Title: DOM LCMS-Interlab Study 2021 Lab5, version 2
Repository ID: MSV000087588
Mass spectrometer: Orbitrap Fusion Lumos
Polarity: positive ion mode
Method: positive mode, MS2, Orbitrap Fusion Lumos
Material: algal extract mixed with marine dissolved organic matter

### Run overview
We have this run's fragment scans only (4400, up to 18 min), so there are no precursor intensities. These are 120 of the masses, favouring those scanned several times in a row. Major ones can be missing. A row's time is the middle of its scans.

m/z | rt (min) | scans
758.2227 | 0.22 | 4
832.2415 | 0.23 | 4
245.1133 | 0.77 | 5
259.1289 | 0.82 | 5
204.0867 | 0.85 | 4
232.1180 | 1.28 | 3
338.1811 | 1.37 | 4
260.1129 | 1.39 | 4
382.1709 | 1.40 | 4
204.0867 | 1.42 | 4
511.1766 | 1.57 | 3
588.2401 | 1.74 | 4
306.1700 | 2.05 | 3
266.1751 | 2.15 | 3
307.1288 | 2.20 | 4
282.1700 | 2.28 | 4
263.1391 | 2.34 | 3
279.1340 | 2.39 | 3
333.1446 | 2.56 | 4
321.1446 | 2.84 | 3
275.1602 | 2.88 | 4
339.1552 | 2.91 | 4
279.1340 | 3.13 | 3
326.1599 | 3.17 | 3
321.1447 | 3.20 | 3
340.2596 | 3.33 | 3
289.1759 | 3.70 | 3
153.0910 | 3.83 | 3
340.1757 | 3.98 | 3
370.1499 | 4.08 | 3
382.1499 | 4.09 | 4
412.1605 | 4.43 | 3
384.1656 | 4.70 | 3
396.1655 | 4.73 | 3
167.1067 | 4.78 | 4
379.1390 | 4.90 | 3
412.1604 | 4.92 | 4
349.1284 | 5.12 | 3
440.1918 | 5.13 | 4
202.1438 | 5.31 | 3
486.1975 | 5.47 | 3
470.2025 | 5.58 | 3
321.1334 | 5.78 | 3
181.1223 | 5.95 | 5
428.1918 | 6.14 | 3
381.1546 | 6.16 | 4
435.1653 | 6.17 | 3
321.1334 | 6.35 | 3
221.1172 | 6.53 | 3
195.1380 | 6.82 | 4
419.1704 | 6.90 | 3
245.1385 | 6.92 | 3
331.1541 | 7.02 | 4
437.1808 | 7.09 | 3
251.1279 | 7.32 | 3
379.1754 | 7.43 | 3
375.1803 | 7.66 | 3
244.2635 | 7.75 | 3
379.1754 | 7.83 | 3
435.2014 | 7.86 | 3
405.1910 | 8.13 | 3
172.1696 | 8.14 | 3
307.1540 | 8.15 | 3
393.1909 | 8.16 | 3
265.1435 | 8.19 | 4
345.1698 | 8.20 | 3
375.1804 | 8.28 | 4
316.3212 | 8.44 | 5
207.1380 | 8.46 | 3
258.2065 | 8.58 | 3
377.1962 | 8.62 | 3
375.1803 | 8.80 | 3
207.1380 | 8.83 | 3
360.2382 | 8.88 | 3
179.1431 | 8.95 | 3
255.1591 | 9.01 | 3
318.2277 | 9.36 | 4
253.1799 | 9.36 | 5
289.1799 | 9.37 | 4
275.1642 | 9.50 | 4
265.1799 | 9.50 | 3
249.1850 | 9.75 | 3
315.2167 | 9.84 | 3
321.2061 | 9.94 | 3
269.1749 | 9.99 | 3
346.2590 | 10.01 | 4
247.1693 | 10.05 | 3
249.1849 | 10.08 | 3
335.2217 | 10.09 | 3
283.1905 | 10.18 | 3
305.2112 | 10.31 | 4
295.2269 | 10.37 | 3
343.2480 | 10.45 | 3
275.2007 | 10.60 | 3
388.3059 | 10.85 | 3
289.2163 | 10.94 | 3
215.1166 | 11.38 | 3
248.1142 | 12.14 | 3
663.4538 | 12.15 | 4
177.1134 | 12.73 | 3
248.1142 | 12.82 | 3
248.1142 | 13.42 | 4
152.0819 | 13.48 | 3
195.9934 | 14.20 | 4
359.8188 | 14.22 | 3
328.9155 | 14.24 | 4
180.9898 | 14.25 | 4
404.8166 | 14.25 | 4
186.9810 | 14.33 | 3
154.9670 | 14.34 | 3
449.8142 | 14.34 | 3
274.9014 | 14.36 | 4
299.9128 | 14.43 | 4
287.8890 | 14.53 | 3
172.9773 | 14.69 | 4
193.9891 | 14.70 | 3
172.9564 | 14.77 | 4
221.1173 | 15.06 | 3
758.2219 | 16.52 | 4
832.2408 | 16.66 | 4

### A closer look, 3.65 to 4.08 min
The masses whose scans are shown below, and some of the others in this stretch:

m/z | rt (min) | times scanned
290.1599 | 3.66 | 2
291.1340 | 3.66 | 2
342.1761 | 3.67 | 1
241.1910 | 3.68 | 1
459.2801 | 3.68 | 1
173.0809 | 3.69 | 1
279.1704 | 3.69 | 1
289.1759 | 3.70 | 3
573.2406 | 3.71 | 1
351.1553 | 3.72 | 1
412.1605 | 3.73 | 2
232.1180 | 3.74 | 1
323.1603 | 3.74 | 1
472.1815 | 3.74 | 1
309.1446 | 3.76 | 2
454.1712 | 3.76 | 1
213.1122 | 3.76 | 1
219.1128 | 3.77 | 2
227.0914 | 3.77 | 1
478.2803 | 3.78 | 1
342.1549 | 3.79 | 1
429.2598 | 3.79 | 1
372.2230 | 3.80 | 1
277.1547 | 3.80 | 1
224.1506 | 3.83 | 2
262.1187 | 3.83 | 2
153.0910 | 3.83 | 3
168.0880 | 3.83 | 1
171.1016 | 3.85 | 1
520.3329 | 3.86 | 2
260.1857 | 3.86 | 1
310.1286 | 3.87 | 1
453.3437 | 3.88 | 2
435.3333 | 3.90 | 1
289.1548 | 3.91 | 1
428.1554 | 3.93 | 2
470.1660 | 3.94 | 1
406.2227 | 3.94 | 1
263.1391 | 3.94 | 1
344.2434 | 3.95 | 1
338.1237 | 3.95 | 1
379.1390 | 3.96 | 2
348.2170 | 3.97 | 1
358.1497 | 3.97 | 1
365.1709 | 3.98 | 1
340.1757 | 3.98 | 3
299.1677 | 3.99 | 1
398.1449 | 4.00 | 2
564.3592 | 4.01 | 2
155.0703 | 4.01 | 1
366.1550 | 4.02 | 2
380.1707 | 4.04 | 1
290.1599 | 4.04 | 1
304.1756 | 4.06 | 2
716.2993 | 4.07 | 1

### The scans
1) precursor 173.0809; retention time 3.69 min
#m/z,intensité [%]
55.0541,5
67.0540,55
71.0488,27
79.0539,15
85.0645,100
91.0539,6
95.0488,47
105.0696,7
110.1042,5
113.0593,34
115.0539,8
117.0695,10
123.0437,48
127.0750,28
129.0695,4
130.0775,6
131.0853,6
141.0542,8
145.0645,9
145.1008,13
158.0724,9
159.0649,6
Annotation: Composition C8H13O4+; not identified further. Confidence 1.00.
Peak formulas, by exact mass: 159.0649: C7H11O4+ loss of CH2; 141.0542: C7H9O3+ loss of CH4O; 127.0750: C7H11O2+ loss of CH2O2; 123.0437: C7H7O2+; 113.0593: C6H9O2+ loss of C2H4O2; 95.0488: C6H7O+ loss of C2H6O3; 91.0539: C7H7+; 85.0645: C5H9O+ loss of C3H4O3; 79.0539: C6H7+ loss of C2H6O4; 71.0488: C4H7O+; 67.0540: C5H7+; 55.0541: C4H7+

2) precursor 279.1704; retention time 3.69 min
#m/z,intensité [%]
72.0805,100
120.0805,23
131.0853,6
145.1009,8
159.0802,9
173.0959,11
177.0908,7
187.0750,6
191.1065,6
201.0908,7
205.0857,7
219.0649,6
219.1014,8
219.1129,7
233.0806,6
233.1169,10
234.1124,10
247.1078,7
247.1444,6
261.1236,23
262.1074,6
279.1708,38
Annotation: C15H23N2O3+; most likely C15H22N2O3 as [M+H]+. No structure assigned. Confidence 0.90.
Peak formulas, by exact mass: 279.1708: C15H23N2O3+ (precursor); 247.1444: C14H19N2O2+ loss of CH4O; 234.1124: C13H16NO3+ loss of C2H7N; 233.1169: C14H17O3+ loss of CH6N2; 219.1129: C12H15N2O2+ loss of C3H8O; 219.1014: C13H15O3+ loss of C2H8N2; 205.0857: C12H13O3+ loss of C3H10N2; 201.0908: C13H13O2+; 191.1065: C12H15O2+ loss of C3H8N2O; 187.0750: C12H11O2+; 177.0908: C11H13O2+; 173.0959: C12H13O+; 159.0802: C11H11O+; 145.1009: C11H13+; 131.0853: C10H11+; 120.0805: C8H10N+; 72.0805: C4H10N+

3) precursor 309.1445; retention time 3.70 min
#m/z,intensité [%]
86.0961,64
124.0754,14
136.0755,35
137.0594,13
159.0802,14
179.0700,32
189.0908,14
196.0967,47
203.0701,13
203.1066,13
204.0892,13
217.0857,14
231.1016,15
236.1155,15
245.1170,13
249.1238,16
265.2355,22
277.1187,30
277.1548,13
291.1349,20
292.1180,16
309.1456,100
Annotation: C15H21N2O5+; most likely C15H20N2O5 as [M+H]+. No structure assigned. Confidence 0.86.
Peak formulas, by exact mass: 309.1456: C15H21N2O5+ (precursor); 292.1180: C15H18NO5+ loss of NH3; 249.1238: C13H17N2O3+ loss of C2H4O2; 236.1155: C12H16N2O3+•; 231.1016: C14H15O3+ loss of CH6N2O2; 217.0857: C13H13O3+ loss of C2H8N2O2; 204.0892: C11H12N2O2+•; 203.1066: C13H15O2+; 203.0701: C12H11O3+; 196.0967: C10H14NO3+; 189.0908: C12H13O2+; 179.0700: C10H11O3+; 159.0802: C11H11O+; 137.0594: C8H9O2+; 136.0755: C8H10NO+; 124.0754: C7H10NO+; 86.0961: C5H12N+

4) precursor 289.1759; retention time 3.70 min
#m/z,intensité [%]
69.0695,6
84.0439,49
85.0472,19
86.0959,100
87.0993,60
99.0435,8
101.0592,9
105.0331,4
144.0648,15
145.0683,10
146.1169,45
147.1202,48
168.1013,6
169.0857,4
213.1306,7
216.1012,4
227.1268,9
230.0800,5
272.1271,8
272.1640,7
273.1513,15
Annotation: C13H25N2O5+; most likely C13H24N2O5 as [M+H]+. No structure assigned. Confidence 0.91.
Peak formulas, by exact mass: 227.1268: C12H19O4+ loss of CH6N2O; 169.0857: C9H13O3+; 168.1013: C9H14NO2+; 146.1169: C7H16NO2+; 144.0648: C6H10NO3+; 105.0331: C7H5O+; 101.0592: C5H9O2+; 99.0435: C5H7O2+; 86.0959: C5H12N+; 84.0439: C4H6NO+; 69.0695: C5H9+

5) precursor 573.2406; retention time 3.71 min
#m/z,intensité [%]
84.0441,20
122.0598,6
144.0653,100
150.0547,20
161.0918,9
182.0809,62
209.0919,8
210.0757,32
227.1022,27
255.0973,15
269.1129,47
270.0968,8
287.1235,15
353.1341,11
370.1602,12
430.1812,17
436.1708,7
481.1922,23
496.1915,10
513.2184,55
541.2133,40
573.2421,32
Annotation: Composition C24H37N4O12+; not identified further. Confidence 0.91.
Peak formulas, by exact mass: 573.2421: C24H37N4O12+ (precursor); 541.2133: C23H33N4O11+ loss of CH4O; 513.2184: C22H33N4O10+ loss of C2H4O2; 496.1915: C22H30N3O10+ loss of C2H7NO2; 481.1922: C21H29N4O9+ loss of C3H8O3; 436.1708: C20H26N3O8+; 430.1812: C18H28N3O9+; 370.1602: C16H24N3O7+; 353.1341: C16H21N2O7+; 287.1235: C12H19N2O6+; 270.0968: C12H16NO6+; 269.1129: C12H17N2O5+; 255.0973: C11H15N2O5+; 227.1022: C10H15N2O4+; 210.0757: C10H12NO4+; 209.0919: C10H13N2O3+; 182.0809: C9H12NO3+; 161.0918: C6H13N2O3+; 150.0547: C8H8NO2+; 144.0653: C6H10NO3+; 122.0598: C7H8NO+; 84.0441: C4H6NO+

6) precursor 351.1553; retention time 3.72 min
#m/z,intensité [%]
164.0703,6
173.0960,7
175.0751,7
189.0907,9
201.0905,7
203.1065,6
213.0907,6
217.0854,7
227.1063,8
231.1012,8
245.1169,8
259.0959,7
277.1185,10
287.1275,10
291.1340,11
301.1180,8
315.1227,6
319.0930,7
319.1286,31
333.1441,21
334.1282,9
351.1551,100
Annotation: Composition C17H23N2O6+; not identified further. Confidence 1.00.
Peak formulas, by exact mass: 351.1551: C17H23N2O6+ (precursor); 334.1282: C17H20NO6+ loss of NH3; 333.1441: C17H21N2O5+ loss of H2O; 319.1286: C16H19N2O5+ loss of CH4O; 301.1180: C16H17N2O4+; 291.1340: C15H19N2O4+ loss of C2H4O2; 277.1185: C14H17N2O4+ loss of C3H6O2; 259.0959: C15H15O4+ loss of C2H8N2O2; 245.1169: C15H17O3+; 231.1012: C14H15O3+; 227.1063: C15H15O2+; 217.0854: C13H13O3+; 213.0907: C14H13O2+; 203.1065: C13H15O2+; 201.0905: C13H13O2+; 189.0907: C12H13O2+; 175.0751: C11H11O2+; 173.0960: C12H13O+; 164.0703: C9H10NO2+

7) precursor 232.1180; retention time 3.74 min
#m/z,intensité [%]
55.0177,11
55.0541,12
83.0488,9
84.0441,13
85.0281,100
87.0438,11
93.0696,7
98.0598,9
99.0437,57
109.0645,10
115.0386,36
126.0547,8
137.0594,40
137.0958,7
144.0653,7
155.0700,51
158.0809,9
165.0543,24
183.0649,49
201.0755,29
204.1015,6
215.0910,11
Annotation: C10H18NO5+; most likely C10H14O5 as [M+NH4]+. No structure assigned. Confidence 0.92.
Peak formulas, by exact mass: 215.0910: C10H15O5+ loss of NH3; 201.0755: C9H13O5+ loss of CH5N; 183.0649: C9H11O4+; 165.0543: C9H9O3+; 158.0809: C7H12NO3+ loss of C3H6O2; 155.0700: C8H11O3+ loss of C2H7NO2; 137.0958: C9H13O+ loss of CH5NO4; 137.0594: C8H9O2+; 115.0386: C5H7O3+; 109.0645: C7H9O+; 99.0437: C5H7O2+; 93.0696: C7H9+; 87.0438: C4H7O2+; 85.0281: C4H5O2+; 83.0488: C5H7O+; 55.0541: C4H7+; 55.0177: C3H3O+

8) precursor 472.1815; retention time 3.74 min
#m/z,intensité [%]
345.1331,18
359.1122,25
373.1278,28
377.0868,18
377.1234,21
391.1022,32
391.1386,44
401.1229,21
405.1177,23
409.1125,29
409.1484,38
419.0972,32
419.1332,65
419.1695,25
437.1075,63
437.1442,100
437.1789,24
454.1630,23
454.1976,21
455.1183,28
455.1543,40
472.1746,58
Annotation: Losses from the precursor: NH3 to 455.1543, H2O + NH3 to 437.1442. Formula: undetermined. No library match.

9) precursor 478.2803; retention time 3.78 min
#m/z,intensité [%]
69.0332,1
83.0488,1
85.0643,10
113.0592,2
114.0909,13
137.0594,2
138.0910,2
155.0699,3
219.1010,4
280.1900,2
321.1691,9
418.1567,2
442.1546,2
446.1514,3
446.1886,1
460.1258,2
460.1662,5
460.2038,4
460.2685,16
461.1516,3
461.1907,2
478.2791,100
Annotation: Ion C26H40NO7+; neutral C26H39NO7, RDBE 8; structure open.
Peak formulas, by exact mass: 478.2791: C26H40NO7+ (precursor); 460.2685: C26H38NO6+ loss of H2O; 321.1691: C18H25O5+; 280.1900: C16H26NO3+; 219.1010: C13H15O3+; 155.0699: C8H11O3+; 138.0910: C8H12NO+; 137.0594: C8H9O2+; 114.0909: C6H12NO+; 113.0592: C6H9O2+; 85.0643: C5H9O+; 83.0488: C5H7O+; 69.0332: C4H5O+

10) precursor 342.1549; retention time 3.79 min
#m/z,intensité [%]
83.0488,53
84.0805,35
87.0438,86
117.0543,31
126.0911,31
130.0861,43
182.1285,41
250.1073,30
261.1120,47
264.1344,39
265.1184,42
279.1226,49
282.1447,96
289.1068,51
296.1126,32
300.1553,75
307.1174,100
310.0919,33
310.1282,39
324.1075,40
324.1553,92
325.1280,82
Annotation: Composition C16H24NO7+; not identified further. Confidence 1.00.
Peak formulas, by exact mass: 325.1280: C16H21O7+ loss of NH3; 310.1282: C15H20NO6+ loss of CH4O; 307.1174: C16H19O6+ loss of H2O + NH3; 300.1553: C15H24O6+•; 296.1126: C14H18NO6+ loss of C2H6O; 289.1068: C16H17O5+ loss of 2 H2O + NH3; 282.1447: C15H22O5+•; 279.1226: C15H19O5+ loss of CH5NO2; 264.1344: C15H20O4+•; 261.1120: C15H17O4+; 250.1073: C13H16NO4+ loss of C3H8O3; 117.0543: C5H9O3+; 87.0438: C4H7O2+; 83.0488: C5H7O+

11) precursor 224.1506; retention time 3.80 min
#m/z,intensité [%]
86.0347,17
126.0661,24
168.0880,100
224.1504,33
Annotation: Composition C10H18N5O+; not identified further. Confidence 1.00.
Peak formulas, by exact mass: 224.1504: C10H18N5O+ (precursor); 168.0880: C6H10N5O+ loss of C4H8; 126.0661: C5H8N3O+ loss of C5H10N2

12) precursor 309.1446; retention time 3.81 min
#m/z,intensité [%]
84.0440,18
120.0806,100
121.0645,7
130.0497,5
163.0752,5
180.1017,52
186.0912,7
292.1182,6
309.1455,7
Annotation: C15H21N2O5+; most likely C15H20N2O5 as [M+H]+. No structure assigned. Confidence 1.00.
Peak formulas, by exact mass: 309.1455: C15H21N2O5+ (precursor); 292.1182: C15H18NO5+ loss of NH3; 186.0912: C12H12NO+; 180.1017: C10H14NO2+; 163.0752: C10H11O2+; 130.0497: C5H8NO3+; 121.0645: C8H9O+; 120.0806: C8H10N+; 84.0440: C4H6NO+
Candidates for C15H20N2O5 [M+H]+, with the chance of each: COC(=O)C(Cc1ccccc1)NC(=O)CCC(N)C(=O)O (in silico) 23%; other 77%

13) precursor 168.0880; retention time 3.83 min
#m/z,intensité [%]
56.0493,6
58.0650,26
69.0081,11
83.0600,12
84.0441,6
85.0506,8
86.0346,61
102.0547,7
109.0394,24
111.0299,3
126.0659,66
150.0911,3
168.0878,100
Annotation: C6H10N5O+; most likely C6H9N5O as [M+H]+. No structure assigned. Confidence 0.97.
Peak formulas, by exact mass: 168.0878: C6H10N5O+ (precursor); 126.0659: C5H8N3O+ loss of CH2N2; 109.0394: C5H5N2O+ loss of CH5N3; 84.0441: C4H6NO+ loss of C2H4N4; 83.0600: C4H7N2+ loss of C2H3N3O; 69.0081: C2HN2O+ loss of C4H9N3; 58.0650: C3H8N+; 56.0493: C3H6N+
Candidates for C6H9N5O [M+H]+, with the chance of each: n-cyclopropylammeline, Nc1nc(O)nc(NC2CC2)n1 25%; 6-amino-4-(prop-2-enylamino)-1H-1,3,5-triazin-2-one, C=CCNc1nc(N)[nH]c(=O)n1 6%; other 69%

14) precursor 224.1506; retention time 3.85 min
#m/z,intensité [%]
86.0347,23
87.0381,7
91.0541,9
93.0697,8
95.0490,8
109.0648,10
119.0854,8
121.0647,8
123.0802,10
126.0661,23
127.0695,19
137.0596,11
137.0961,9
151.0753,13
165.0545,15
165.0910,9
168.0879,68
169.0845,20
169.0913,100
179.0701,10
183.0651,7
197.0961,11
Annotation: Composition C10H18N5O+; not identified further. This scan alone may not settle the call. Some main peaks are unassigned, so the spectrum may be mixed.

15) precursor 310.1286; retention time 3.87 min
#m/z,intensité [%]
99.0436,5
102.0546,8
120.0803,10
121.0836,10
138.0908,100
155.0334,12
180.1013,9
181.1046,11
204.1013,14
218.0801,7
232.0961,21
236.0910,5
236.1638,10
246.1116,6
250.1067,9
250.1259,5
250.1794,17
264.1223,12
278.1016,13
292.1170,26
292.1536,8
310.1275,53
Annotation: Composition C15H20NO6+; not identified further. Confidence 1.00.
Peak formulas, by exact mass: 310.1275: C15H20NO6+ (precursor); 292.1170: C15H18NO5+ loss of H2O; 278.1016: C14H16NO5+ loss of CH4O; 264.1223: C14H18NO4+ loss of CH2O2; 250.1067: C13H16NO4+ loss of C2H4O2; 246.1116: C14H16NO3+ loss of CH2O2 + H2O; 236.0910: C12H14NO4+ loss of C3H6O2; 232.0961: C13H14NO3+ loss of C2H6O3; 218.0801: C12H12NO3+ loss of C3H8O3; 204.1013: C12H14NO2+; 180.1013: C10H14NO2+; 155.0334: C7H7O4+; 138.0908: C8H12NO+; 120.0803: C8H10N+; 102.0546: C4H8NO2+; 99.0436: C5H7O2+

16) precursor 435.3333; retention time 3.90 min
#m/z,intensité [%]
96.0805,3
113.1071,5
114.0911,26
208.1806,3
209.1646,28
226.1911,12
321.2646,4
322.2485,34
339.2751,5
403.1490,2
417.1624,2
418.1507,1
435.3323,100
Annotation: Tentative composition C24H43N4O3+. Confidence 0.57.
Peak formulas, by exact mass: 435.3323: C24H43N4O3+ (precursor); 339.2751: C18H35N4O2+ loss of C6H8O; 322.2485: C18H32N3O2+; 321.2646: C18H33N4O+; 226.1911: C12H24N3O+; 209.1646: C12H21N2O+; 208.1806: C12H22N3+; 114.0911: C6H12NO+; 113.1071: C6H13N2+; 96.0805: C6H10N+

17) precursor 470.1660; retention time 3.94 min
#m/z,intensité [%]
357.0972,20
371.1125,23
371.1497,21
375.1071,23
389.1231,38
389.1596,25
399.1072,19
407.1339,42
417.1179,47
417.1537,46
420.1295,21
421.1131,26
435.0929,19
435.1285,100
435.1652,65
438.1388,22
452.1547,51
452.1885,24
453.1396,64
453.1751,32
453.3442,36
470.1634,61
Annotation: Tentative composition C21H28NO11+. Confidence 0.88.
Peak formulas, by exact mass: 470.1634: C21H28NO11+ (precursor); 453.1396: C21H25O11+ loss of NH3; 452.1547: C21H26NO10+ loss of H2O; 438.1388: C20H24NO10+ loss of CH4O; 435.1285: C21H23O10+ loss of H2O + NH3; 421.1131: C20H21O10+; 417.1179: C21H21O9+ loss of 2 H2O + NH3; 407.1339: C20H23O9+ loss of CH5NO2; 399.1072: C21H19O8+; 389.1231: C20H21O8+; 375.1071: C19H19O8+; 371.1125: C20H19O7+

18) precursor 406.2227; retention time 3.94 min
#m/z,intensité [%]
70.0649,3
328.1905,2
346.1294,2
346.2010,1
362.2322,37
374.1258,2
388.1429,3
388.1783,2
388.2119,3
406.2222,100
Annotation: C22H32NO6+; most likely C22H31NO6 as [M+H]+. No structure assigned. Confidence 0.75.
Peak formulas, by exact mass: 406.2222: C22H32NO6+ (precursor); 388.2119: C22H30NO5+ loss of H2O; 362.2322: C21H32NO4+ loss of CO2; 346.2010: C20H28NO4+ loss of C2H4O2; 328.1905: C20H26NO3+ loss of C2H6O3; 70.0649: C4H8N+

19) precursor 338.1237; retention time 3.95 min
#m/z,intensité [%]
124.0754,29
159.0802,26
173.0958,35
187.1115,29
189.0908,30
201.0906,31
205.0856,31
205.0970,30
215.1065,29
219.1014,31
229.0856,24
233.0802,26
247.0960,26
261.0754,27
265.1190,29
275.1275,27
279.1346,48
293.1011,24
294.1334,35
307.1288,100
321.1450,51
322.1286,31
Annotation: Tentative composition C16H20NO7+. This ion alone may not settle the call. Confidence 0.68.
Peak formulas, by exact mass: 294.1334: C15H20NO5+ loss of CO2; 293.1011: C15H17O6+ loss of CH3NO; 261.0754: C14H13O5+ loss of C2H7NO2; 247.0960: C14H15O4+ loss of C2H5NO3; 233.0802: C13H13O4+; 229.0856: C14H13O3+; 219.1014: C13H15O3+; 215.1065: C14H15O2+; 205.0856: C12H13O3+; 201.0906: C13H13O2+; 189.0908: C12H13O2+; 187.1115: C13H15O+; 173.0958: C12H13O+; 159.0802: C11H11O+; 124.0754: C7H10NO+

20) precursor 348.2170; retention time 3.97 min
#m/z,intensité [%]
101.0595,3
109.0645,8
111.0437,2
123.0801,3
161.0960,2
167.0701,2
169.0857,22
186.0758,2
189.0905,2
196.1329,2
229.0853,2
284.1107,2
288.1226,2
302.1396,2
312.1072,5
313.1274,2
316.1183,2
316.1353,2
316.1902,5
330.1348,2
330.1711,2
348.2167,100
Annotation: Composition C20H30NO4+; not identified further. Confidence 0.91.
Peak formulas, by exact mass: 348.2167: C20H30NO4+ (precursor); 316.1902: C19H26NO3+ loss of CH4O; 196.1329: C11H18NO2+; 189.0905: C12H13O2+; 186.0758: C8H12NO4+; 169.0857: C9H13O3+; 167.0701: C9H11O3+; 161.0960: C11H13O+; 123.0801: C8H11O+; 111.0437: C6H7O2+; 109.0645: C7H9O+; 101.0595: C5H9O2+

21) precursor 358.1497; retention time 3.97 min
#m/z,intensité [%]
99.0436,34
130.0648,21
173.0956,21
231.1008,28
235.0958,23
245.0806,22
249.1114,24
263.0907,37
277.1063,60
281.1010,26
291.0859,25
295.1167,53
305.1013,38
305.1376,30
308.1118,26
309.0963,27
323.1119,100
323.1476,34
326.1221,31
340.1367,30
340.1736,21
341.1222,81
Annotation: Composition C16H24NO8+; not identified further. Confidence 1.00.
Peak formulas, by exact mass: 341.1222: C16H21O8+ loss of NH3; 326.1221: C15H20NO7+ loss of CH4O; 323.1119: C16H19O7+ loss of H2O + NH3; 309.0963: C15H17O7+; 308.1118: C15H18NO6+; 305.1013: C16H17O6+ loss of 2 H2O + NH3; 295.1167: C15H19O6+ loss of CH5NO2; 291.0859: C15H15O6+; 281.1010: C14H17O6+ loss of C2H7NO2; 277.1063: C15H17O5+; 263.0907: C14H15O5+; 249.1114: C14H17O4+; 245.0806: C14H13O4+; 235.0958: C13H15O4+; 231.1008: C14H15O3+; 173.0956: C12H13O+; 99.0436: C5H7O2+

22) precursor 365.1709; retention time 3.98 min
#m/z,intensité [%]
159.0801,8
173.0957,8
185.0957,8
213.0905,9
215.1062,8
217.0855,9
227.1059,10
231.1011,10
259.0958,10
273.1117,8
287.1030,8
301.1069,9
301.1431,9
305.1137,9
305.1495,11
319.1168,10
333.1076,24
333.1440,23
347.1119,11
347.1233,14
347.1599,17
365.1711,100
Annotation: Composition C18H25N2O6+; not identified further. Confidence 0.97.
Peak formulas, by exact mass: 365.1711: C18H25N2O6+ (precursor); 347.1599: C18H23N2O5+ loss of H2O; 333.1440: C17H21N2O5+ loss of CH4O; 319.1168: C17H19O6+ loss of CH6N2; 305.1495: C16H21N2O4+ loss of C2H4O2; 301.1069: C17H17O5+; 287.1030: C15H15N2O4+; 273.1117: C16H17O4+ loss of C2H8N2O2; 259.0958: C15H15O4+; 231.1011: C14H15O3+; 227.1059: C15H15O2+; 217.0855: C13H13O3+; 215.1062: C14H15O2+; 213.0905: C14H13O2+; 185.0957: C13H13O+; 173.0957: C12H13O+; 159.0801: C11H11O+

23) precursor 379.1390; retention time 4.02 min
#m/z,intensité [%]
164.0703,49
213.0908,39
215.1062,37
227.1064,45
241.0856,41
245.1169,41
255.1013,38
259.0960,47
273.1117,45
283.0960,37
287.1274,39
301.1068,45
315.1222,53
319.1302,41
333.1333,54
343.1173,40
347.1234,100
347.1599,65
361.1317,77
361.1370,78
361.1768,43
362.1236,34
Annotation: C19H23O8+; most likely C19H22O8 as [M+H]+. No structure assigned. Confidence 0.86.
Peak formulas, by exact mass: 343.1173: C19H19O6+ loss of 2 H2O; 333.1333: C18H21O6+ loss of CH2O2; 315.1222: C18H19O5+ loss of CH2O2 + H2O; 301.1068: C17H17O5+ loss of C2H6O3; 287.1274: C17H19O4+ loss of C2H4O4; 283.0960: C17H15O4+; 273.1117: C16H17O4+; 259.0960: C15H15O4+; 255.1013: C16H15O3+; 245.1169: C15H17O3+; 241.0856: C15H13O3+; 227.1064: C15H15O2+; 215.1062: C14H15O2+; 213.0908: C14H13O2+

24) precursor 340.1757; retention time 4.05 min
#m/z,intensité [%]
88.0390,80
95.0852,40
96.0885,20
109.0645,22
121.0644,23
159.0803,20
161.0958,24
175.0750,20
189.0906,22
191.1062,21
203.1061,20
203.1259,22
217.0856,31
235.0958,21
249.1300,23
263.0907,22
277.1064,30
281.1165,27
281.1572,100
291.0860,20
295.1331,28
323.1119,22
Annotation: Tentative composition C17H26NO6+. Confidence 0.78.
Peak formulas, by exact mass: 277.1064: C15H17O5+; 263.0907: C14H15O5+; 235.0958: C13H15O4+; 203.1061: C13H15O2+; 191.1062: C12H15O2+; 189.0906: C12H13O2+; 175.0750: C11H11O2+; 161.0958: C11H13O+; 159.0803: C11H11O+; 121.0644: C8H9O+; 109.0645: C7H9O+; 95.0852: C7H11+; 88.0390: C3H6NO2+

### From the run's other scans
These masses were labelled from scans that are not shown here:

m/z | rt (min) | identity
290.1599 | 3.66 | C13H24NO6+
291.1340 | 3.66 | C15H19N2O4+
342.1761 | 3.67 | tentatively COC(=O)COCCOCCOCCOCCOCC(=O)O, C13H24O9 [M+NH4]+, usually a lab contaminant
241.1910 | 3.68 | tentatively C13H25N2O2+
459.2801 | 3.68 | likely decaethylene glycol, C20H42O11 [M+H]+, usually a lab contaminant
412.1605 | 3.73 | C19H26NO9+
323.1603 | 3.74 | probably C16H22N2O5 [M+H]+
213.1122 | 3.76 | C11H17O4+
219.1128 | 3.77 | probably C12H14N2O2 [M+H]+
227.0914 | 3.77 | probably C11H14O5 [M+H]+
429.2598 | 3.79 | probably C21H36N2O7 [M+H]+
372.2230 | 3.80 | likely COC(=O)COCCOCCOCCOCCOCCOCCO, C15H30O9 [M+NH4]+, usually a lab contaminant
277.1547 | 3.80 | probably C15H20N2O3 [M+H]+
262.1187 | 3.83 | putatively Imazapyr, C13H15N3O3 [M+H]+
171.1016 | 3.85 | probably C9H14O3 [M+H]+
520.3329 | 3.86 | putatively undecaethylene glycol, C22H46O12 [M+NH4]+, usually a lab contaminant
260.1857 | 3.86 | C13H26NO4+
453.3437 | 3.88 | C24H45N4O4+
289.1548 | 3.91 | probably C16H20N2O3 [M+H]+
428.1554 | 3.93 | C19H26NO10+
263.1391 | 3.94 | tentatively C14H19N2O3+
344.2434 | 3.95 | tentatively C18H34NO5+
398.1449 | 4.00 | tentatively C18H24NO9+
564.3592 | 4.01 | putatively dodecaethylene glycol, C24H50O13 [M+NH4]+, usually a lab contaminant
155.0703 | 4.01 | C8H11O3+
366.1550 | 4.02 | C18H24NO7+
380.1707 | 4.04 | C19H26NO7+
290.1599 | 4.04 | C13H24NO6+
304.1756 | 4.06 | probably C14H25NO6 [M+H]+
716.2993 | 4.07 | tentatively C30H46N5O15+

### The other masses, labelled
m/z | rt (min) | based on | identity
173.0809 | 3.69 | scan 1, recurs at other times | C8H13O4+ (perhaps background, or a peak's tail)
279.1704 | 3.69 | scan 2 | probably C15H22N2O3 [M+H]+
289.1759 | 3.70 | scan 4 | probably C13H24N2O5 [M+H]+
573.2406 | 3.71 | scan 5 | C24H37N4O12+
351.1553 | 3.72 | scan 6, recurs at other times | C17H23N2O6+ (perhaps background, or a peak's tail)
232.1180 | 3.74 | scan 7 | probably C10H14O5 [M+NH4]+
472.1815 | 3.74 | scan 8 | unknown
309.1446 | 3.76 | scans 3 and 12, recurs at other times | probably C15H20N2O5 [M+H]+ (perhaps background, or a peak's tail)
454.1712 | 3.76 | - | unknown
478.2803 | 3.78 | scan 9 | C26H40NO7+
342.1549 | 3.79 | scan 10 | C16H24NO7+
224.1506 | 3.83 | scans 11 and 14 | C10H18N5O+
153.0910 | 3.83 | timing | probably [M+H-H2O]+ of the molecule that gives 171.1016 (C9H14O3)
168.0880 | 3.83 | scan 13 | probably C6H9N5O [M+H]+
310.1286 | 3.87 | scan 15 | C15H20NO6+
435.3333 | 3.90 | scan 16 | tentatively C24H43N4O3+
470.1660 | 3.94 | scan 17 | tentatively C21H28NO11+
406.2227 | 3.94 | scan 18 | probably C22H31NO6 [M+H]+
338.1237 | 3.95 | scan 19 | tentatively C16H20NO7+
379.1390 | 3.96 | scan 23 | probably C19H22O8 [M+H]+
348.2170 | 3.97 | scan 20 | C20H30NO4+
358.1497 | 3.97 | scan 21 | C16H24NO8+
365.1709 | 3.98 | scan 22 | C18H25N2O6+
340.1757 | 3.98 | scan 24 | tentatively C17H26NO6+
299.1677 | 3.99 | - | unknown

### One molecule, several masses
- At 3.85 min, 2 masses probably come from one molecule, C9H14O3: 171.1016 [M+H]+ and 153.0910 [M+H-H2O]+.